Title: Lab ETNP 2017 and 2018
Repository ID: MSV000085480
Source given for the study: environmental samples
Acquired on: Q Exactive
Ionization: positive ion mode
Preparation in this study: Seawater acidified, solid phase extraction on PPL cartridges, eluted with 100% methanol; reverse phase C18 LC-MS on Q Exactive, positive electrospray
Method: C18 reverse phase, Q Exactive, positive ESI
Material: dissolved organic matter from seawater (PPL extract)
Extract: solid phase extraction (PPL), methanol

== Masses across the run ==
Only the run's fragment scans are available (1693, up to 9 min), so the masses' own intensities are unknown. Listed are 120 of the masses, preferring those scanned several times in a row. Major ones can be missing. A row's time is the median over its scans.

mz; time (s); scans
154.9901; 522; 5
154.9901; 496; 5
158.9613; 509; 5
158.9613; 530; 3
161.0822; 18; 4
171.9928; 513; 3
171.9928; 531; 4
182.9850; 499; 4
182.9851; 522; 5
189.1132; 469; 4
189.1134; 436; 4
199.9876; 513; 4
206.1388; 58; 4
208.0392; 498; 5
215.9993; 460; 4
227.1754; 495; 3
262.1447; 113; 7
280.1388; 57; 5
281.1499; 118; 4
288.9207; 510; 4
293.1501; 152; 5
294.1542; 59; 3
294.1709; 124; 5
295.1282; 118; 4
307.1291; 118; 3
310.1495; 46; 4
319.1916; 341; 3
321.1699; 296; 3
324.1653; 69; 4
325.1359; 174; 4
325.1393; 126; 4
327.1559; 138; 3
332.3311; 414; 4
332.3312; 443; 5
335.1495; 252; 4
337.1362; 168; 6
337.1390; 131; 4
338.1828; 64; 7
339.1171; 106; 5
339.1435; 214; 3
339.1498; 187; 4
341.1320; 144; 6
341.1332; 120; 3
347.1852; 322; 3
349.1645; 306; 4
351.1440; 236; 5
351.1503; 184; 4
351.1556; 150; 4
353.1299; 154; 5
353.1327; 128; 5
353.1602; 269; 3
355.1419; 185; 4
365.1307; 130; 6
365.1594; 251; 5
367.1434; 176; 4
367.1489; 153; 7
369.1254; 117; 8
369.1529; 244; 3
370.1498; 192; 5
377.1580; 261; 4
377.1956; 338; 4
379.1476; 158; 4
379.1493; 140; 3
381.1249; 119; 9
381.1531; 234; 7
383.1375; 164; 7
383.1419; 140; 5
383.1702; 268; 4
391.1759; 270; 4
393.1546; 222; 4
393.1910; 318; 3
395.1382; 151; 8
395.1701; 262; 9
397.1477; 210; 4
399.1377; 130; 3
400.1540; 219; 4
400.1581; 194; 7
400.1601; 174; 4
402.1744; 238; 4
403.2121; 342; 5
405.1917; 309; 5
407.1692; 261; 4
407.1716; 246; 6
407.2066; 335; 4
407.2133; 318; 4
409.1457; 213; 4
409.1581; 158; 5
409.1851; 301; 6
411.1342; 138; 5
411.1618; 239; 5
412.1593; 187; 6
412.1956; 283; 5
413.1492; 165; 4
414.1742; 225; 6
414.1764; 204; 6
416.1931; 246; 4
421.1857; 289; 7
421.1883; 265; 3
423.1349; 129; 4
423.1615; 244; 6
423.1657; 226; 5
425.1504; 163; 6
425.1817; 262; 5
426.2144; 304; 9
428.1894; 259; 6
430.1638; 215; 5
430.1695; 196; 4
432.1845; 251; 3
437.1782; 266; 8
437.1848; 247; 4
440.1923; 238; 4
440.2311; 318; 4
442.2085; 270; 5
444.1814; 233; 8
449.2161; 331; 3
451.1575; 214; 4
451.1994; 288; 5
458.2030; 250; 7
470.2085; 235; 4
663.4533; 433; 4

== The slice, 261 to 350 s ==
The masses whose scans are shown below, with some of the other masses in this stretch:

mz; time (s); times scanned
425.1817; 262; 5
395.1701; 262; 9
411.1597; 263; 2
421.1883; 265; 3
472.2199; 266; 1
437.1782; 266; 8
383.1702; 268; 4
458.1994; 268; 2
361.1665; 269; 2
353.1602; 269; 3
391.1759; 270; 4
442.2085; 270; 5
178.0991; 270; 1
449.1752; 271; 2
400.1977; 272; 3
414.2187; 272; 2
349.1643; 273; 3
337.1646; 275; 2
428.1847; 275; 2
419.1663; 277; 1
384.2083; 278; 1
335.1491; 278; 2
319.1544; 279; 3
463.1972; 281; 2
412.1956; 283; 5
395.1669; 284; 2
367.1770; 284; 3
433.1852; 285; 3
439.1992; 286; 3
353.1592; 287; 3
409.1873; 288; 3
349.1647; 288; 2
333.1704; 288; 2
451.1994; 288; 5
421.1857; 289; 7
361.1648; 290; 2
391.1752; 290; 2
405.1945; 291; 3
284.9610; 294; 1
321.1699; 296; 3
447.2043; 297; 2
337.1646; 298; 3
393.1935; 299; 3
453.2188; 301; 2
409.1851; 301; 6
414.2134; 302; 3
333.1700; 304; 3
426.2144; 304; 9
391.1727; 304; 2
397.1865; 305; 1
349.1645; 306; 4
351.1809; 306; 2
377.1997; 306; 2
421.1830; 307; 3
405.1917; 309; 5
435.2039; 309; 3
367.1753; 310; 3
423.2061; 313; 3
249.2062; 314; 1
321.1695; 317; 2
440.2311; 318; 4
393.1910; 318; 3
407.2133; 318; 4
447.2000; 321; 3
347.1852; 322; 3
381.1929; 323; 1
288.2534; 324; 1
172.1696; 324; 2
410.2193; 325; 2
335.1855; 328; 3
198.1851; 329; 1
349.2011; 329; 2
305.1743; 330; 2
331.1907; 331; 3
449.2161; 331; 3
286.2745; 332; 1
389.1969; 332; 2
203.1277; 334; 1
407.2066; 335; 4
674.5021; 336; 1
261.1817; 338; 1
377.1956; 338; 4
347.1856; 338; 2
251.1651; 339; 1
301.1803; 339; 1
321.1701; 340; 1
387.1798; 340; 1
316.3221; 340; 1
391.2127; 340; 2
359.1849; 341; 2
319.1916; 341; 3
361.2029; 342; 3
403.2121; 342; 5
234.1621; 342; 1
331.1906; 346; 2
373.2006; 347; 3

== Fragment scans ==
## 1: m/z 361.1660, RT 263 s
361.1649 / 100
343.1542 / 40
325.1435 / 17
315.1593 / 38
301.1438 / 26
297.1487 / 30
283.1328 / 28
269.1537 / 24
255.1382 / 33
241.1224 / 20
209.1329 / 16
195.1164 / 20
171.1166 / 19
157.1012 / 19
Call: Ion C20H25O6+, likely [M+H]+ of C20H24O6; structure open. Confidence 0.85.
Peak formulas, by exact mass:
m/z 361.1649 C20H25O6+ (precursor)
m/z 343.1542 C20H23O5+ (loss of H2O)
m/z 325.1435 C20H21O4+ (loss of 2 H2O)
m/z 315.1593 C19H23O4+ (loss of CH2O2)
m/z 301.1438 C18H21O4+ (loss of C2H4O2)
m/z 297.1487 C19H21O3+ (loss of CH2O2 + H2O)
m/z 283.1328 C18H19O3+ (loss of C2H6O3)
m/z 269.1537 C18H21O2+ (loss of C2H4O4)
m/z 255.1382 C17H19O2+
m/z 241.1224 C16H17O2+
m/z 209.1329 C16H17+
m/z 195.1164 C15H15+
m/z 171.1166 C13H15+
m/z 157.1012 C12H13+

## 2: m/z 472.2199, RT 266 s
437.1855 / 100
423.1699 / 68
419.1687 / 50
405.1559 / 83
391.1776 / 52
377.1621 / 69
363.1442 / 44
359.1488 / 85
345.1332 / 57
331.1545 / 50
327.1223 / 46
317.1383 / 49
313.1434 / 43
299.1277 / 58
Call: Ion formula C22H34NO10+; adduct and structure open. Confidence 0.99.
Peak formulas, by exact mass:
m/z 419.1687 C22H27O8+ (loss of 2 H2O + NH3)
m/z 405.1559 C21H25O8+
m/z 363.1442 C19H23O7+
m/z 359.1488 C20H23O6+
m/z 345.1332 C19H21O6+
m/z 331.1545 C19H23O5+
m/z 327.1223 C19H19O5+
m/z 313.1434 C19H21O4+

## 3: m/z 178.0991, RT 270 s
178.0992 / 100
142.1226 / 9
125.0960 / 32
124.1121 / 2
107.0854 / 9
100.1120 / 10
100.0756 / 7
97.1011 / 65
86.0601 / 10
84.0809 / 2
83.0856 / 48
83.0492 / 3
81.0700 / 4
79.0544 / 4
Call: Tentatively 8-chlorooctanamide, NC(=O)CCCCCCCCl (C8H16ClNO, [M+H]+). Confidence 0.64.
Peak formulas, by exact mass:
m/z 178.0992 C8H17ClNO+ (precursor)
m/z 142.1226 C8H16NO+ (loss of HCl)
m/z 100.1120 C6H14N+ (loss of C2H3ClO)
m/z 100.0756 C5H10NO+ (loss of C3H7Cl)
m/z 97.1011 C7H13+ (loss of CH4ClNO)
m/z 86.0601 C4H8NO+ (loss of C4H9Cl)
m/z 83.0856 C6H11+ (loss of C2H6ClNO)
m/z 81.0700 C6H9+
m/z 79.0544 C6H7+
Candidates for C8H16ClNO [M+H]+, with the chance of each:
8-chlorooctanamide, NC(=O)CCCCCCCCl: 0.64
something else: 0.36

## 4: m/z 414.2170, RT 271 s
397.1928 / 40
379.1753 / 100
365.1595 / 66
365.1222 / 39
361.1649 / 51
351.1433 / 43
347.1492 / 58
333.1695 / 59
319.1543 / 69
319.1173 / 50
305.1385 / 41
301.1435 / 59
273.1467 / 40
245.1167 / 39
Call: Probably not a sample metabolite as such: calcium adduct ion, CaC16H39N2O5Cl+. Confidence 0.52.

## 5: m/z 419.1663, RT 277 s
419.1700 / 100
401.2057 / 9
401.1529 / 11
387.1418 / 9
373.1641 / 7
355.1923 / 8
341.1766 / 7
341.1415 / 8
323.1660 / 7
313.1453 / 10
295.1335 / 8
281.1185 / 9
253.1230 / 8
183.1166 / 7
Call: Ion formula probably C20H28NaO8+. This ion alone may not settle the call. Confidence 0.72.
Peak formulas, by exact mass:
m/z 419.1700 C20H28NaO8+ (precursor)
m/z 387.1418 C19H24NaO7+ (loss of CH4O)
m/z 373.1641 C19H26NaO6+ (loss of CH2O2)
m/z 295.1335 C19H19O3+
m/z 281.1185 C18H17O3+
m/z 253.1230 C17H17O2+
m/z 183.1166 C14H15+

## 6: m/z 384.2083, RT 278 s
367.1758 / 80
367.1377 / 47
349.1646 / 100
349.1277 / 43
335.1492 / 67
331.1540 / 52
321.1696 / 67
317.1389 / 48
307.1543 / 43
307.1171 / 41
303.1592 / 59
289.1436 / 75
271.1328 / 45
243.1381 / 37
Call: Probably not a sample metabolite as such: calcium adduct ion, CaC13H36N4O4S+. Confidence 0.64.

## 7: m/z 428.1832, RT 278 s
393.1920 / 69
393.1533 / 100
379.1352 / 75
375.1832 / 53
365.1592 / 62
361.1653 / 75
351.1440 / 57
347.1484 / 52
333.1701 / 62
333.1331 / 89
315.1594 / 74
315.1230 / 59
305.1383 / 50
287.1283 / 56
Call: Likely metal adduct ion. Confidence 0.55.

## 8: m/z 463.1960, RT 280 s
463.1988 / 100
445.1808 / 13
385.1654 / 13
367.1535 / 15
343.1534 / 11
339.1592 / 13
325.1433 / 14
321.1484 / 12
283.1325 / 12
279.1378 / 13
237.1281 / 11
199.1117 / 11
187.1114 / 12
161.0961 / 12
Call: Ion formula C24H31O9+; adduct and structure open. Confidence 0.98.
Peak formulas, by exact mass:
m/z 463.1988 C24H31O9+ (precursor)
m/z 385.1654 C22H25O6+ (loss of C2H6O3)
m/z 367.1535 C22H23O5+
m/z 343.1534 C20H23O5+
m/z 339.1592 C21H23O4+
m/z 325.1433 C20H21O4+
m/z 321.1484 C21H21O3+
m/z 283.1325 C18H19O3+
m/z 279.1378 C19H19O2+
m/z 237.1281 C17H17O+
m/z 199.1117 C14H15O+
m/z 187.1114 C13H15O+
m/z 161.0961 C11H13O+

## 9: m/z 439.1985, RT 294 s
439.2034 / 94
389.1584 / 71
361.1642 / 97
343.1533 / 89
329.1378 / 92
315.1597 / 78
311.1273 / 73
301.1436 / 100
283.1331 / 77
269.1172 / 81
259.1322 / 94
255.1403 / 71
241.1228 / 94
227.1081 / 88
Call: Ion formula C22H31O9+; adduct and structure open. Confidence 0.93.
Peak formulas, by exact mass:
m/z 389.1584 C21H25O7+
m/z 361.1642 C20H25O6+ (loss of C2H6O3)
m/z 343.1533 C20H23O5+
m/z 329.1378 C19H21O5+
m/z 315.1597 C19H23O4+
m/z 311.1273 C19H19O4+
m/z 301.1436 C18H21O4+
m/z 259.1322 C16H19O3+
m/z 241.1228 C16H17O2+

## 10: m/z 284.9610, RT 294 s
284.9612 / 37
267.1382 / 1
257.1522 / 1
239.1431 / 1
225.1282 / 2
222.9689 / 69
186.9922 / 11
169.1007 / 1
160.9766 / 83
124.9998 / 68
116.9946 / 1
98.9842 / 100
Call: Tris(2-chloroethyl) phosphate, C6H12Cl3O4P, [M+H]+, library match (level 2). SMILES O=P(OCCCl)(OCCCl)OCCCl

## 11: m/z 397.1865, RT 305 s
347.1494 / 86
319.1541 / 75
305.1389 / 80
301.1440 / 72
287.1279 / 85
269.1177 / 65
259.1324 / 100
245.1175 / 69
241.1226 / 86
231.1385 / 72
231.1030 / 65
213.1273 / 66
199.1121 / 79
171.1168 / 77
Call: Ion C20H29O8+, likely [M+H]+ of C20H28O8; structure open. Confidence 0.94.
Peak formulas, by exact mass:
m/z 347.1494 C19H23O6+
m/z 319.1541 C18H23O5+ (loss of C2H6O3)
m/z 305.1389 C17H21O5+ (loss of C3H8O3)
m/z 301.1440 C18H21O4+
m/z 287.1279 C17H19O4+
m/z 269.1177 C17H17O3+
m/z 259.1324 C16H19O3+
m/z 245.1175 C15H17O3+
m/z 231.1385 C15H19O2+
m/z 213.1273 C15H17O+
m/z 199.1121 C14H15O+
m/z 171.1168 C13H15+

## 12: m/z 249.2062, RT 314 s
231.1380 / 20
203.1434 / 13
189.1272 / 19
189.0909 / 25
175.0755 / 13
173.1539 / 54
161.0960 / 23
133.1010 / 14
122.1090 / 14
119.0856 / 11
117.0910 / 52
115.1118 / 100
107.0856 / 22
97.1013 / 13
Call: Ion C13H29O4+, likely [M+H]+ of C13H28O4; structure open. Confidence 0.98.
Peak formulas, by exact mass:
m/z 173.1539 C10H21O2+ (loss of C3H8O2)
m/z 133.1010 C10H13+
m/z 119.0856 C9H11+
m/z 117.0910 C6H13O2+
m/z 115.1118 C7H15O+
m/z 107.0856 C8H11+
m/z 97.1013 C7H13+

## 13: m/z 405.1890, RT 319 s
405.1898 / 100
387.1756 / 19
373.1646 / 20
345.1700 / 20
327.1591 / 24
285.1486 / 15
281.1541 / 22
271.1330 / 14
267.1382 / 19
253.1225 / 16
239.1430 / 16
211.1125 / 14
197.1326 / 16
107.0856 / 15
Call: Ion formula C22H29O7+; adduct and structure open. Confidence 1.00.
Peak formulas, by exact mass:
m/z 405.1898 C22H29O7+ (precursor)
m/z 373.1646 C21H25O6+ (loss of CH4O)
m/z 345.1700 C20H25O5+ (loss of C2H4O2)
m/z 327.1591 C20H23O4+ (loss of C2H6O3)
m/z 285.1486 C18H21O3+
m/z 281.1541 C19H21O2+
m/z 271.1330 C17H19O3+
m/z 267.1382 C18H19O2+
m/z 253.1225 C17H17O2+
m/z 239.1430 C17H19O+
m/z 211.1125 C15H15O+
m/z 197.1326 C15H17+
m/z 107.0856 C8H11+

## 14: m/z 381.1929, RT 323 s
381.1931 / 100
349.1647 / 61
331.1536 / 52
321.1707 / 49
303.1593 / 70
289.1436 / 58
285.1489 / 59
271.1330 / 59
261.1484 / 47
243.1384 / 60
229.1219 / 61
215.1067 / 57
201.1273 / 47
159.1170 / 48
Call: Ion C20H29O7+, likely [M+H]+ of C20H28O7; structure open. Confidence 0.92.
Peak formulas, by exact mass:
m/z 381.1931 C20H29O7+ (precursor)
m/z 349.1647 C19H25O6+ (loss of CH4O)
m/z 331.1536 C19H23O5+
m/z 321.1707 C18H25O5+ (loss of C2H4O2)
m/z 303.1593 C18H23O4+ (loss of C2H6O3)
m/z 289.1436 C17H21O4+ (loss of C3H8O3)
m/z 285.1489 C18H21O3+
m/z 271.1330 C17H19O3+
m/z 261.1484 C16H21O3+
m/z 243.1384 C16H19O2+
m/z 229.1219 C15H17O2+
m/z 215.1067 C14H15O2+
m/z 201.1273 C14H17O+
m/z 159.1170 C12H15+

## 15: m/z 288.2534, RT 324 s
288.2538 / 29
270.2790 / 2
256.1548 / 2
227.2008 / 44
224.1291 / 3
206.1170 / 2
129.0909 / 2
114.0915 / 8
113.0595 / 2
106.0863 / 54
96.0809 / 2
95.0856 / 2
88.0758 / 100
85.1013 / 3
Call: Putatively Lauryl diethanolamide (C16H33NO3, [M+H]+): CCCCCCCCCCCC(=O)N(CCO)CCO Chain, branch and double-bond positions are not determined.
Peak formulas, by exact mass:
m/z 288.2538 C16H34NO3+ (precursor)
m/z 227.2008 C14H27O2+ (loss of C2H7NO)
m/z 106.0863 C4H12NO2+
m/z 95.0856 C7H11+
m/z 88.0758 C4H10NO+
m/z 85.1013 C6H13+

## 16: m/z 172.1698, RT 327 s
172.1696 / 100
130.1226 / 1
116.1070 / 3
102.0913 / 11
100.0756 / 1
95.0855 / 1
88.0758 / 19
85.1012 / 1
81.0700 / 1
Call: Ion C10H22NO+, likely [M+H]+ of C10H21NO; structure open. Confidence 1.00.
Peak formulas, by exact mass:
m/z 172.1696 C10H22NO+ (precursor)
m/z 130.1226 C7H16NO+ (loss of C3H6)
m/z 116.1070 C6H14NO+ (loss of C4H8)
m/z 102.0913 C5H12NO+ (loss of C5H10)
m/z 95.0855 C7H11+
m/z 88.0758 C4H10NO+ (loss of C6H12)
m/z 85.1012 C6H13+ (loss of C4H9NO)
Candidates for C10H21NO [M+H]+, with the chance of each:
Decanamide, CCCCCCCCCC(N)=O: 0.20
something else: 0.80

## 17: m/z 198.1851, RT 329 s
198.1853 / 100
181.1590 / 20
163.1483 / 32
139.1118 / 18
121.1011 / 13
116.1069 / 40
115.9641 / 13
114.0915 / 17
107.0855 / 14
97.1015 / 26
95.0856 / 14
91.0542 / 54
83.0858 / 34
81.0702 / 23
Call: Ion formula C12H24NO+; adduct and structure open. Confidence 1.00.
Peak formulas, by exact mass:
m/z 198.1853 C12H24NO+ (precursor)
m/z 181.1590 C12H21O+ (loss of NH3)
m/z 163.1483 C12H19+ (loss of H2O + NH3)
m/z 139.1118 C9H15O+ (loss of C3H9N)
m/z 121.1011 C9H13+
m/z 116.1069 C6H14NO+ (loss of C6H10)
m/z 114.0915 C6H12NO+ (loss of C6H12)
m/z 107.0855 C8H11+
m/z 97.1015 C7H13+
m/z 95.0856 C7H11+
m/z 91.0542 C7H7+
m/z 83.0858 C6H11+
m/z 81.0702 C6H9+

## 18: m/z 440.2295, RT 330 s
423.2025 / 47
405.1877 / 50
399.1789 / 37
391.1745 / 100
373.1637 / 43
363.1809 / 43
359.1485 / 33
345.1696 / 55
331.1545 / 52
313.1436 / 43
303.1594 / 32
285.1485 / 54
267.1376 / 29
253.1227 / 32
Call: Ion C22H34NO8+, likely [M+NH4]+ of C22H30O8; structure open. Confidence 0.96.
Peak formulas, by exact mass:
m/z 423.2025 C22H31O8+ (loss of NH3)
m/z 391.1745 C21H27O7+
m/z 373.1637 C21H25O6+
m/z 363.1809 C20H27O6+ (loss of C2H7NO2)
m/z 359.1485 C20H23O6+
m/z 345.1696 C20H25O5+
m/z 331.1545 C19H23O5+
m/z 313.1436 C19H21O4+
m/z 303.1594 C18H23O4+

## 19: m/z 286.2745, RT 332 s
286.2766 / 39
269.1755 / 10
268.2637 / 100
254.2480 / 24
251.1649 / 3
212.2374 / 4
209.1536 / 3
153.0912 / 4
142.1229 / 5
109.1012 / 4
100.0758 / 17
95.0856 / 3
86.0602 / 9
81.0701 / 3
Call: Ion C17H36NO2+, likely [M+H]+ of C17H35NO2; structure open. Confidence 0.83.
Peak formulas, by exact mass:
m/z 286.2766 C17H36NO2+ (precursor)
m/z 268.2637 C17H34NO+ (loss of H2O)
m/z 254.2480 C16H32NO+ (loss of CH4O)
m/z 142.1229 C8H16NO+
m/z 100.0758 C5H10NO+
m/z 86.0602 C4H8NO+

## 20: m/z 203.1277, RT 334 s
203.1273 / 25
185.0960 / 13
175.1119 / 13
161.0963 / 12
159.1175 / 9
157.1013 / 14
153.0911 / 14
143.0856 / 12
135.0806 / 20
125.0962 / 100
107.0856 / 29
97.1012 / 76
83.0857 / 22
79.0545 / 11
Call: [M+H]+ of C10H18O4; a weak lead is COC(=O)CCCCCCCC(=O)O or something close to it. Confidence 0.51.
Peak formulas, by exact mass:
m/z 203.1273 C10H19O4+ (precursor)
m/z 153.0911 C9H13O2+
m/z 135.0806 C9H11O+
m/z 125.0962 C8H13O+ (loss of C2H6O3)
m/z 107.0856 C8H11+
m/z 97.1012 C7H13+
m/z 83.0857 C6H11+
m/z 79.0545 C6H7+
Candidates for C10H18O4 [M+H]+, with the chance of each:
COC(=O)CCCCCCCC(=O)O: 0.49
Sebacic acid, O=C(O)CCCCCCCCC(=O)O: 0.09
something else: 0.42

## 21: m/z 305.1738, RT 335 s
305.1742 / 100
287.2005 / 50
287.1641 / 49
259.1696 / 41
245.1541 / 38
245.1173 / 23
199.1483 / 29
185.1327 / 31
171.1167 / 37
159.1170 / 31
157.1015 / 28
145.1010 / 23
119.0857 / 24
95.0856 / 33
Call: Ion formula probably C18H25O4+. This scan alone may not settle the call. Confidence 0.85.
Peak formulas, by exact mass:
m/z 305.1742 C18H25O4+ (precursor)
m/z 287.1641 C18H23O3+ (loss of H2O)
m/z 259.1696 C17H23O2+ (loss of CH2O2)
m/z 245.1541 C16H21O2+ (loss of C2H4O2)
m/z 245.1173 C15H17O3+ (loss of C3H8O)
m/z 199.1483 C15H19+
m/z 185.1327 C14H17+
m/z 171.1167 C13H15+
m/z 159.1170 C12H15+
m/z 157.1015 C12H13+
m/z 145.1010 C11H13+
m/z 119.0857 C9H11+
m/z 95.0856 C7H11+

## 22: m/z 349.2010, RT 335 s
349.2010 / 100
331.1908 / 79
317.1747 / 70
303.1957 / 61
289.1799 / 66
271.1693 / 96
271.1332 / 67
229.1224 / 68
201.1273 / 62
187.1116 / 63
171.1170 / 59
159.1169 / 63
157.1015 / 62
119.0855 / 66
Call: Ion formula C20H29O5+; adduct and structure open. Confidence 1.00.
Peak formulas, by exact mass:
m/z 349.2010 C20H29O5+ (precursor)
m/z 331.1908 C20H27O4+ (loss of H2O)
m/z 317.1747 C19H25O4+ (loss of CH4O)
m/z 303.1957 C19H27O3+ (loss of CH2O2)
m/z 289.1799 C18H25O3+ (loss of C2H4O2)
m/z 271.1693 C18H23O2+ (loss of C2H6O3)
m/z 271.1332 C17H19O3+
m/z 229.1224 C15H17O2+
m/z 201.1273 C14H17O+
m/z 187.1116 C13H15O+
m/z 171.1170 C13H15+
m/z 159.1169 C12H15+
m/z 157.1015 C12H13+
m/z 119.0855 C9H11+

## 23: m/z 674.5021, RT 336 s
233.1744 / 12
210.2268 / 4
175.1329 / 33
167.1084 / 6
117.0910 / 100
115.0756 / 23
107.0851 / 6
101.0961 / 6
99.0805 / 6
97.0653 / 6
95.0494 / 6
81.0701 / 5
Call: [M+NH4]+ of C33H68O12, probably PPG (11), CC(O)COC(C)COC(C)COC(C)COC(C)COC(C)COC(C)COC(C)COC(C)COC(C)COC(C)CO. Confidence 0.70.
Peak formulas, by exact mass:
m/z 233.1744 C12H25O4+
m/z 175.1329 C9H19O3+
m/z 117.0910 C6H13O2+
m/z 115.0756 C6H11O2+
m/z 107.0851 C8H11+
m/z 101.0961 C6H13O+
m/z 99.0805 C6H11O+
m/z 97.0653 C6H9O+
m/z 95.0494 C6H7O+
m/z 81.0701 C6H9+
Candidates for C33H68O12 [M+NH4]+, with the chance of each:
PPG (11), CC(O)COC(C)COC(C)COC(C)COC(C)COC(C)COC(C)COC(C)COC(C)COC(C)COC(C)CO: 0.70
something else: 0.30

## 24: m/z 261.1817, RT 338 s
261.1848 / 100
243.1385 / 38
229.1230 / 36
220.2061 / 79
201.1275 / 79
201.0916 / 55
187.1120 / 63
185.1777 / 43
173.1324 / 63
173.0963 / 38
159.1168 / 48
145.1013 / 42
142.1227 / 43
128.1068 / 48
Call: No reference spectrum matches. Formula: undetermined. Fragments with one fitting formula: 142.1227 C8H16NO+.

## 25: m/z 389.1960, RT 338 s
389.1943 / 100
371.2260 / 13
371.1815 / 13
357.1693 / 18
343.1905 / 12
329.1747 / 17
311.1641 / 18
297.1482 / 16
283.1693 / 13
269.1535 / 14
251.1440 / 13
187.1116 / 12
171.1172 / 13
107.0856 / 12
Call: Ion formula C22H29O6+; adduct and structure open. Confidence 1.00.
Peak formulas, by exact mass:
m/z 389.1943 C22H29O6+ (precursor)
m/z 357.1693 C21H25O5+ (loss of CH4O)
m/z 343.1905 C21H27O4+ (loss of CH2O2)
m/z 329.1747 C20H25O4+ (loss of C2H4O2)
m/z 311.1641 C20H23O3+ (loss of C2H6O3)
m/z 297.1482 C19H21O3+ (loss of C3H8O3)
m/z 283.1693 C19H23O2+
m/z 269.1535 C18H21O2+
m/z 251.1440 C18H19O+
m/z 187.1116 C13H15O+
m/z 171.1172 C13H15+
m/z 107.0856 C8H11+

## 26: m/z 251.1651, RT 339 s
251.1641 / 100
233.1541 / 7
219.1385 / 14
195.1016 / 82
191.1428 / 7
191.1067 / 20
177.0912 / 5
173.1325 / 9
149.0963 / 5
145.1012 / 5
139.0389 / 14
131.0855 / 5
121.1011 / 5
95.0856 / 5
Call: Ion C15H23O3+, likely [M+H]+ of C15H22O3; structure open. Confidence 0.94.
Peak formulas, by exact mass:
m/z 251.1641 C15H23O3+ (precursor)
m/z 233.1541 C15H21O2+ (loss of H2O)
m/z 219.1385 C14H19O2+ (loss of CH4O)
m/z 195.1016 C11H15O3+ (loss of C4H8)
m/z 191.1428 C13H19O+ (loss of C2H4O2)
m/z 191.1067 C12H15O2+ (loss of C3H8O)
m/z 177.0912 C11H13O2+ (loss of C4H10O)
m/z 173.1325 C13H17+ (loss of C2H6O3)
m/z 149.0963 C10H13O+
m/z 145.1012 C11H13+
m/z 139.0389 C7H7O3+
m/z 131.0855 C10H11+
m/z 121.1011 C9H13+
m/z 95.0856 C7H11+

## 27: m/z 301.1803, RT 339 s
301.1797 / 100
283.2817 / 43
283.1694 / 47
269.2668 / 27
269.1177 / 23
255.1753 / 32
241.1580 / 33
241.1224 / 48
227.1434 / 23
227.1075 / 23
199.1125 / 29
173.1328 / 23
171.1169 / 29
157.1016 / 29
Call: Ion formula probably C19H25O3+. This scan alone may not settle the call. Confidence 0.89.
Peak formulas, by exact mass:
m/z 301.1797 C19H25O3+ (precursor)
m/z 283.1694 C19H23O2+ (loss of H2O)
m/z 255.1753 C18H23O+ (loss of CH2O2)
m/z 241.1580 C17H21O+ (loss of C2H4O2)
m/z 241.1224 C16H17O2+ (loss of C3H8O)
m/z 227.1434 C16H19O+ (loss of C3H6O2)
m/z 227.1075 C15H15O2+ (loss of C4H10O)
m/z 199.1125 C14H15O+
m/z 173.1328 C13H17+
m/z 171.1169 C13H15+
m/z 157.1016 C12H13+

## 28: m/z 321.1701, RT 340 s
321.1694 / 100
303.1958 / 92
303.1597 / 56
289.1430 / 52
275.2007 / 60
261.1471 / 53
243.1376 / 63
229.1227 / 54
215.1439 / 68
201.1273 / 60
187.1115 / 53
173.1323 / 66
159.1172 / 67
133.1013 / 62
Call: Ion C18H25O5+, likely [M+H]+ of C18H24O5; structure open. Confidence 0.87.
Peak formulas, by exact mass:
m/z 321.1694 C18H25O5+ (precursor)
m/z 303.1597 C18H23O4+ (loss of H2O)
m/z 289.1430 C17H21O4+ (loss of CH4O)
m/z 243.1376 C16H19O2+ (loss of C2H6O3)
m/z 229.1227 C15H17O2+ (loss of C3H8O3)
m/z 215.1439 C15H19O+
m/z 201.1273 C14H17O+
m/z 187.1115 C13H15O+
m/z 173.1323 C13H17+
m/z 159.1172 C12H15+
m/z 133.1013 C10H13+

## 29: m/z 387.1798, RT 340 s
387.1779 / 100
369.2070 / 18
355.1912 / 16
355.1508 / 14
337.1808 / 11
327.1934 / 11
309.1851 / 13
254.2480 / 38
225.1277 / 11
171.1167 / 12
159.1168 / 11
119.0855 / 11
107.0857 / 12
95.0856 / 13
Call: Ion formula probably C22H27O6+. Confidence 0.80.
Peak formulas, by exact mass:
m/z 387.1779 C22H27O6+ (precursor)
m/z 309.1851 C21H25O2+ (loss of CH2O4)
m/z 225.1277 C16H17O+
m/z 171.1167 C13H15+
m/z 159.1168 C12H15+
m/z 119.0855 C9H11+
m/z 107.0857 C8H11+
m/z 95.0856 C7H11+

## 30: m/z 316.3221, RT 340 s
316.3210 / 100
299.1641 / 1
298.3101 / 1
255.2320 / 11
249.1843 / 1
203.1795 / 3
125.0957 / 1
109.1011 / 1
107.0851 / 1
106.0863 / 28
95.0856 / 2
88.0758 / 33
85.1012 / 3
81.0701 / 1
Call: Ion formula C19H42NO2+; adduct and structure open. Confidence 1.00. Likely class: Fatty Acyls.
Peak formulas, by exact mass:
m/z 316.3210 C19H42NO2+ (precursor)
m/z 95.0856 C7H11+
m/z 85.1012 C6H13+

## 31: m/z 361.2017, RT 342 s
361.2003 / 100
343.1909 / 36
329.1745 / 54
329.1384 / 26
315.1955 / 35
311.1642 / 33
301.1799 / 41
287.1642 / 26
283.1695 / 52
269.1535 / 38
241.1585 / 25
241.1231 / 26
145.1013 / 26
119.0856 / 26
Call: Ion formula C21H29O5+; adduct and structure open. Confidence 0.99.
Peak formulas, by exact mass:
m/z 361.2003 C21H29O5+ (precursor)
m/z 343.1909 C21H27O4+ (loss of H2O)
m/z 329.1745 C20H25O4+ (loss of CH4O)
m/z 315.1955 C20H27O3+ (loss of CH2O2)
m/z 311.1642 C20H23O3+
m/z 301.1799 C19H25O3+ (loss of C2H4O2)
m/z 287.1642 C18H23O3+ (loss of C3H6O2)
m/z 283.1695 C19H23O2+ (loss of C2H6O3)
m/z 269.1535 C18H21O2+ (loss of C3H8O3)
m/z 241.1585 C17H21O+
m/z 241.1231 C16H17O2+
m/z 145.1013 C11H13+
m/z 119.0856 C9H11+

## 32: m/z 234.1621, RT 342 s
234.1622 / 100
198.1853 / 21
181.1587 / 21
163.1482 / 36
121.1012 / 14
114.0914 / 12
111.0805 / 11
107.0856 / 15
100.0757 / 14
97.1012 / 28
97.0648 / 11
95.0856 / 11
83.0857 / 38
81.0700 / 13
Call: [M+H]+ of C12H24ClNO; a weak lead is 12-chlorododecanamide, NC(=O)CCCCCCCCCCCCl or something close to it. Confidence 0.68.
Peak formulas, by exact mass:
m/z 234.1622 C12H25ClNO+ (precursor)
m/z 198.1853 C12H24NO+ (loss of HCl)
m/z 121.1012 C9H13+
m/z 114.0914 C6H12NO+
m/z 111.0805 C7H11O+
m/z 107.0856 C8H11+
m/z 100.0757 C5H10NO+
m/z 97.1012 C7H13+
m/z 97.0648 C6H9O+
m/z 95.0856 C7H11+
m/z 83.0857 C6H11+
m/z 81.0700 C6H9+

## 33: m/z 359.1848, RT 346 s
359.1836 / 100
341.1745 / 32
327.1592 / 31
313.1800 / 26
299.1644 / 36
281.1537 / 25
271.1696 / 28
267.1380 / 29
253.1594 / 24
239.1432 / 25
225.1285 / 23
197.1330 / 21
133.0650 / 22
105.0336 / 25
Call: Ion formula C21H27O5+; adduct and structure open. Confidence 1.00.
Peak formulas, by exact mass:
m/z 359.1836 C21H27O5+ (precursor)
m/z 341.1745 C21H25O4+ (loss of H2O)
m/z 327.1592 C20H23O4+ (loss of CH4O)
m/z 313.1800 C20H25O3+ (loss of CH2O2)
m/z 299.1644 C19H23O3+ (loss of C2H4O2)
m/z 281.1537 C19H21O2+ (loss of C2H6O3)
m/z 271.1696 C18H23O2+ (loss of C3H4O3)
m/z 267.1380 C18H19O2+ (loss of C3H8O3)
m/z 253.1594 C18H21O+
m/z 239.1432 C17H19O+
m/z 225.1285 C16H17O+
m/z 197.1330 C15H17+
m/z 133.0650 C9H9O+
m/z 105.0336 C7H5O+

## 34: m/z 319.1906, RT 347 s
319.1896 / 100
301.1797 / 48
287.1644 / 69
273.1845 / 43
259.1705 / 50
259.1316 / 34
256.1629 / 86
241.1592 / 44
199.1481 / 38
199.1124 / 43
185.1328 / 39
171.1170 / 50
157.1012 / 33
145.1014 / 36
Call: Ion formula C19H27O4+; adduct and structure open. Confidence 1.00.
Peak formulas, by exact mass:
m/z 319.1896 C19H27O4+ (precursor)
m/z 301.1797 C19H25O3+ (loss of H2O)
m/z 287.1644 C18H23O3+ (loss of CH4O)
m/z 273.1845 C18H25O2+ (loss of CH2O2)
m/z 259.1705 C17H23O2+ (loss of C2H4O2)
m/z 259.1316 C16H19O3+ (loss of C3H8O)
m/z 241.1592 C17H21O+ (loss of C2H6O3)
m/z 199.1481 C15H19+
m/z 199.1124 C14H15O+
m/z 185.1328 C14H17+
m/z 171.1170 C13H15+
m/z 157.1012 C12H13+
m/z 145.1014 C11H13+

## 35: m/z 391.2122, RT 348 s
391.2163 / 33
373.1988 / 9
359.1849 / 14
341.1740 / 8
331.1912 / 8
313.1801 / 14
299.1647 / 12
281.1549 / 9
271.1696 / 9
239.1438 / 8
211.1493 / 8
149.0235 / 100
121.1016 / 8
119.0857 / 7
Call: Ion formula C22H31O6+; adduct and structure open. Confidence 1.00.
Peak formulas, by exact mass:
m/z 391.2163 C22H31O6+ (precursor)
m/z 359.1849 C21H27O5+ (loss of CH4O)
m/z 341.1740 C21H25O4+
m/z 331.1912 C20H27O4+ (loss of C2H4O2)
m/z 313.1801 C20H25O3+ (loss of C2H6O3)
m/z 299.1647 C19H23O3+ (loss of C3H8O3)
m/z 281.1549 C19H21O2+
m/z 271.1696 C18H23O2+
m/z 239.1438 C17H19O+
m/z 211.1493 C16H19+
m/z 149.0235 C8H5O3+
m/z 121.1016 C9H13+
m/z 119.0857 C9H11+

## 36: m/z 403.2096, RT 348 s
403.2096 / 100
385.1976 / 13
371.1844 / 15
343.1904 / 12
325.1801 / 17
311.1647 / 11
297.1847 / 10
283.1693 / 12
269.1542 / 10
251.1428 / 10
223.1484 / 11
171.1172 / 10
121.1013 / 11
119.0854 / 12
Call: Ion formula C23H31O6+; adduct and structure open. Confidence 1.00.
Peak formulas, by exact mass:
m/z 403.2096 C23H31O6+ (precursor)
m/z 371.1844 C22H27O5+ (loss of CH4O)
m/z 343.1904 C21H27O4+ (loss of C2H4O2)
m/z 325.1801 C21H25O3+ (loss of C2H6O3)
m/z 311.1647 C20H23O3+ (loss of C3H8O3)
m/z 297.1847 C20H25O2+
m/z 283.1693 C19H23O2+
m/z 269.1542 C18H21O2+
m/z 251.1428 C18H19O+
m/z 223.1484 C17H19+
m/z 171.1172 C13H15+
m/z 121.1013 C9H13+
m/z 119.0854 C9H11+

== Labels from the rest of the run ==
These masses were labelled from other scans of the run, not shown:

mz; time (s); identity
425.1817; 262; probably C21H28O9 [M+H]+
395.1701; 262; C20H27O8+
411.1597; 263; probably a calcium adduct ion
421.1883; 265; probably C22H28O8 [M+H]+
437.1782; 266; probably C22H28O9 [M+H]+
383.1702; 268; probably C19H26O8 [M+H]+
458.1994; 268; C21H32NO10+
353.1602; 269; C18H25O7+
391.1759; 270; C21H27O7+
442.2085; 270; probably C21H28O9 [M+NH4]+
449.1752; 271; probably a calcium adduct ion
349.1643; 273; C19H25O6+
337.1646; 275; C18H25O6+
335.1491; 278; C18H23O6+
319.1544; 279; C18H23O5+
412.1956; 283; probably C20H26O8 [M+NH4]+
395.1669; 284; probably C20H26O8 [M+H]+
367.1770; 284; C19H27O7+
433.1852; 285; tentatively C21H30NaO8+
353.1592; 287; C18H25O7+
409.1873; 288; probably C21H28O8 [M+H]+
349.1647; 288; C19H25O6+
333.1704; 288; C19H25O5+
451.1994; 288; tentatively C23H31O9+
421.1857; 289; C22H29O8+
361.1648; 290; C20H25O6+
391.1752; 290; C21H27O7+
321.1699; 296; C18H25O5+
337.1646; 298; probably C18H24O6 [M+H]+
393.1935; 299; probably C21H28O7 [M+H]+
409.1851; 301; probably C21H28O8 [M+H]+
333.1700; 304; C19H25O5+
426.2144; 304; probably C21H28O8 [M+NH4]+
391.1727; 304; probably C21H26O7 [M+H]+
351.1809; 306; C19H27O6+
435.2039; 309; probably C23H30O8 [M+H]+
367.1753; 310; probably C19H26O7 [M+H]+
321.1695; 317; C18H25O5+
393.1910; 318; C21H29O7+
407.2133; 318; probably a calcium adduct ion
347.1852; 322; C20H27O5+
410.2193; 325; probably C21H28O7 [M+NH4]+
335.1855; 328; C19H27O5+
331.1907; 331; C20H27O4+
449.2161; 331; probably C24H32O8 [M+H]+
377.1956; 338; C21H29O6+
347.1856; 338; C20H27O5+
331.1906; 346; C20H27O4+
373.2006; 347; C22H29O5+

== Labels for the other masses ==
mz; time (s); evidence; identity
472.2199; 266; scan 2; C22H34NO10+
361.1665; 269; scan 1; probably C20H24O6 [M+H]+
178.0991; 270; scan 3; tentatively 8-chlorooctanamide, C8H16ClNO [M+H]+
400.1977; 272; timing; probably [M+NH4]+ of the molecule that gives 383.1702 (C19H26O8)
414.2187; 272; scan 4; probably a calcium adduct ion
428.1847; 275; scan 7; probably a metal adduct ion
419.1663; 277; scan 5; tentatively C20H28NaO8+
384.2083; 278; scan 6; probably a calcium adduct ion
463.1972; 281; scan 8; C24H31O9+
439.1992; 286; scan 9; C22H31O9+
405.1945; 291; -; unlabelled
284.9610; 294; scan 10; putatively Tris(2-chloroethyl) phosphate, C6H12Cl3O4P [M+H]+, usually a lab contaminant
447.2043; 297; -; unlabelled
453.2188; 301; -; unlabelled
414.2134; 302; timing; probably [M+NH4]+ of the molecule that gives 397.1865 (C20H28O8)
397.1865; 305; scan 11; probably C20H28O8 [M+H]+
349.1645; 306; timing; probably [M+H-H2O]+ of the molecule that gives 367.1753 (C19H26O7)
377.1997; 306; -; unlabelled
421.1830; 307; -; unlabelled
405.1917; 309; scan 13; C22H29O7+
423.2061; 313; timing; probably [M+H]+ of the molecule that gives 440.2311 (C22H30O8)
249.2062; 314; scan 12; probably C13H28O4 [M+H]+
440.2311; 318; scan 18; probably C22H30O8 [M+NH4]+
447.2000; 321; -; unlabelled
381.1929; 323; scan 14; probably C20H28O7 [M+H]+
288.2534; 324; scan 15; putatively Lauryl diethanolamide or an isomer, C16H33NO3 [M+H]+, usually a lab contaminant
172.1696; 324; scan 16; probably C10H21NO [M+H]+
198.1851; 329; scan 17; C12H24NO+
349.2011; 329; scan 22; C20H29O5+
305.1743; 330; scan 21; tentatively C18H25O4+
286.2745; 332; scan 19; probably C17H35NO2 [M+H]+
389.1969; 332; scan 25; C22H29O6+
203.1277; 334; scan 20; tentatively COC(=O)CCCCCCCC(=O)O or an isomer, C10H18O4 [M+H]+
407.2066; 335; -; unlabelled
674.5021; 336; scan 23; likely PPG (11), C33H68O12 [M+NH4]+, usually a lab contaminant
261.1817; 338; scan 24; unlabelled
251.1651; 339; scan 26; probably C15H22O3 [M+H]+
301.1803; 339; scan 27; tentatively C19H25O3+
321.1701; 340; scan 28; probably C18H24O5 [M+H]+
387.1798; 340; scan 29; tentatively C22H27O6+
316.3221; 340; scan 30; C19H42NO2+
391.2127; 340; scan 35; C22H31O6+
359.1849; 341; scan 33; C21H27O5+
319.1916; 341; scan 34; C19H27O4+
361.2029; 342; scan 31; C21H29O5+
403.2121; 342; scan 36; C23H31O6+
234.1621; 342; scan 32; tentatively 12-chlorododecanamide or an isomer, C12H24ClNO [M+H]+

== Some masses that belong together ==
- At 268 s, 2 masses probably come from one molecule, C19H26O8: 383.1702 [M+H]+ and 400.1977 [M+NH4]+.
- At 305 s, 2 masses probably come from one molecule, C20H28O8: 397.1865 [M+H]+ and 414.2134 [M+NH4]+.
- At 310 s, 2 masses probably come from one molecule, C19H26O7: 367.1753 [M+H]+ and 349.1645 [M+H-H2O]+.
- At 318 s, 2 masses probably come from one molecule, C22H30O8: 440.2311 [M+NH4]+ and 423.2061 [M+H]+.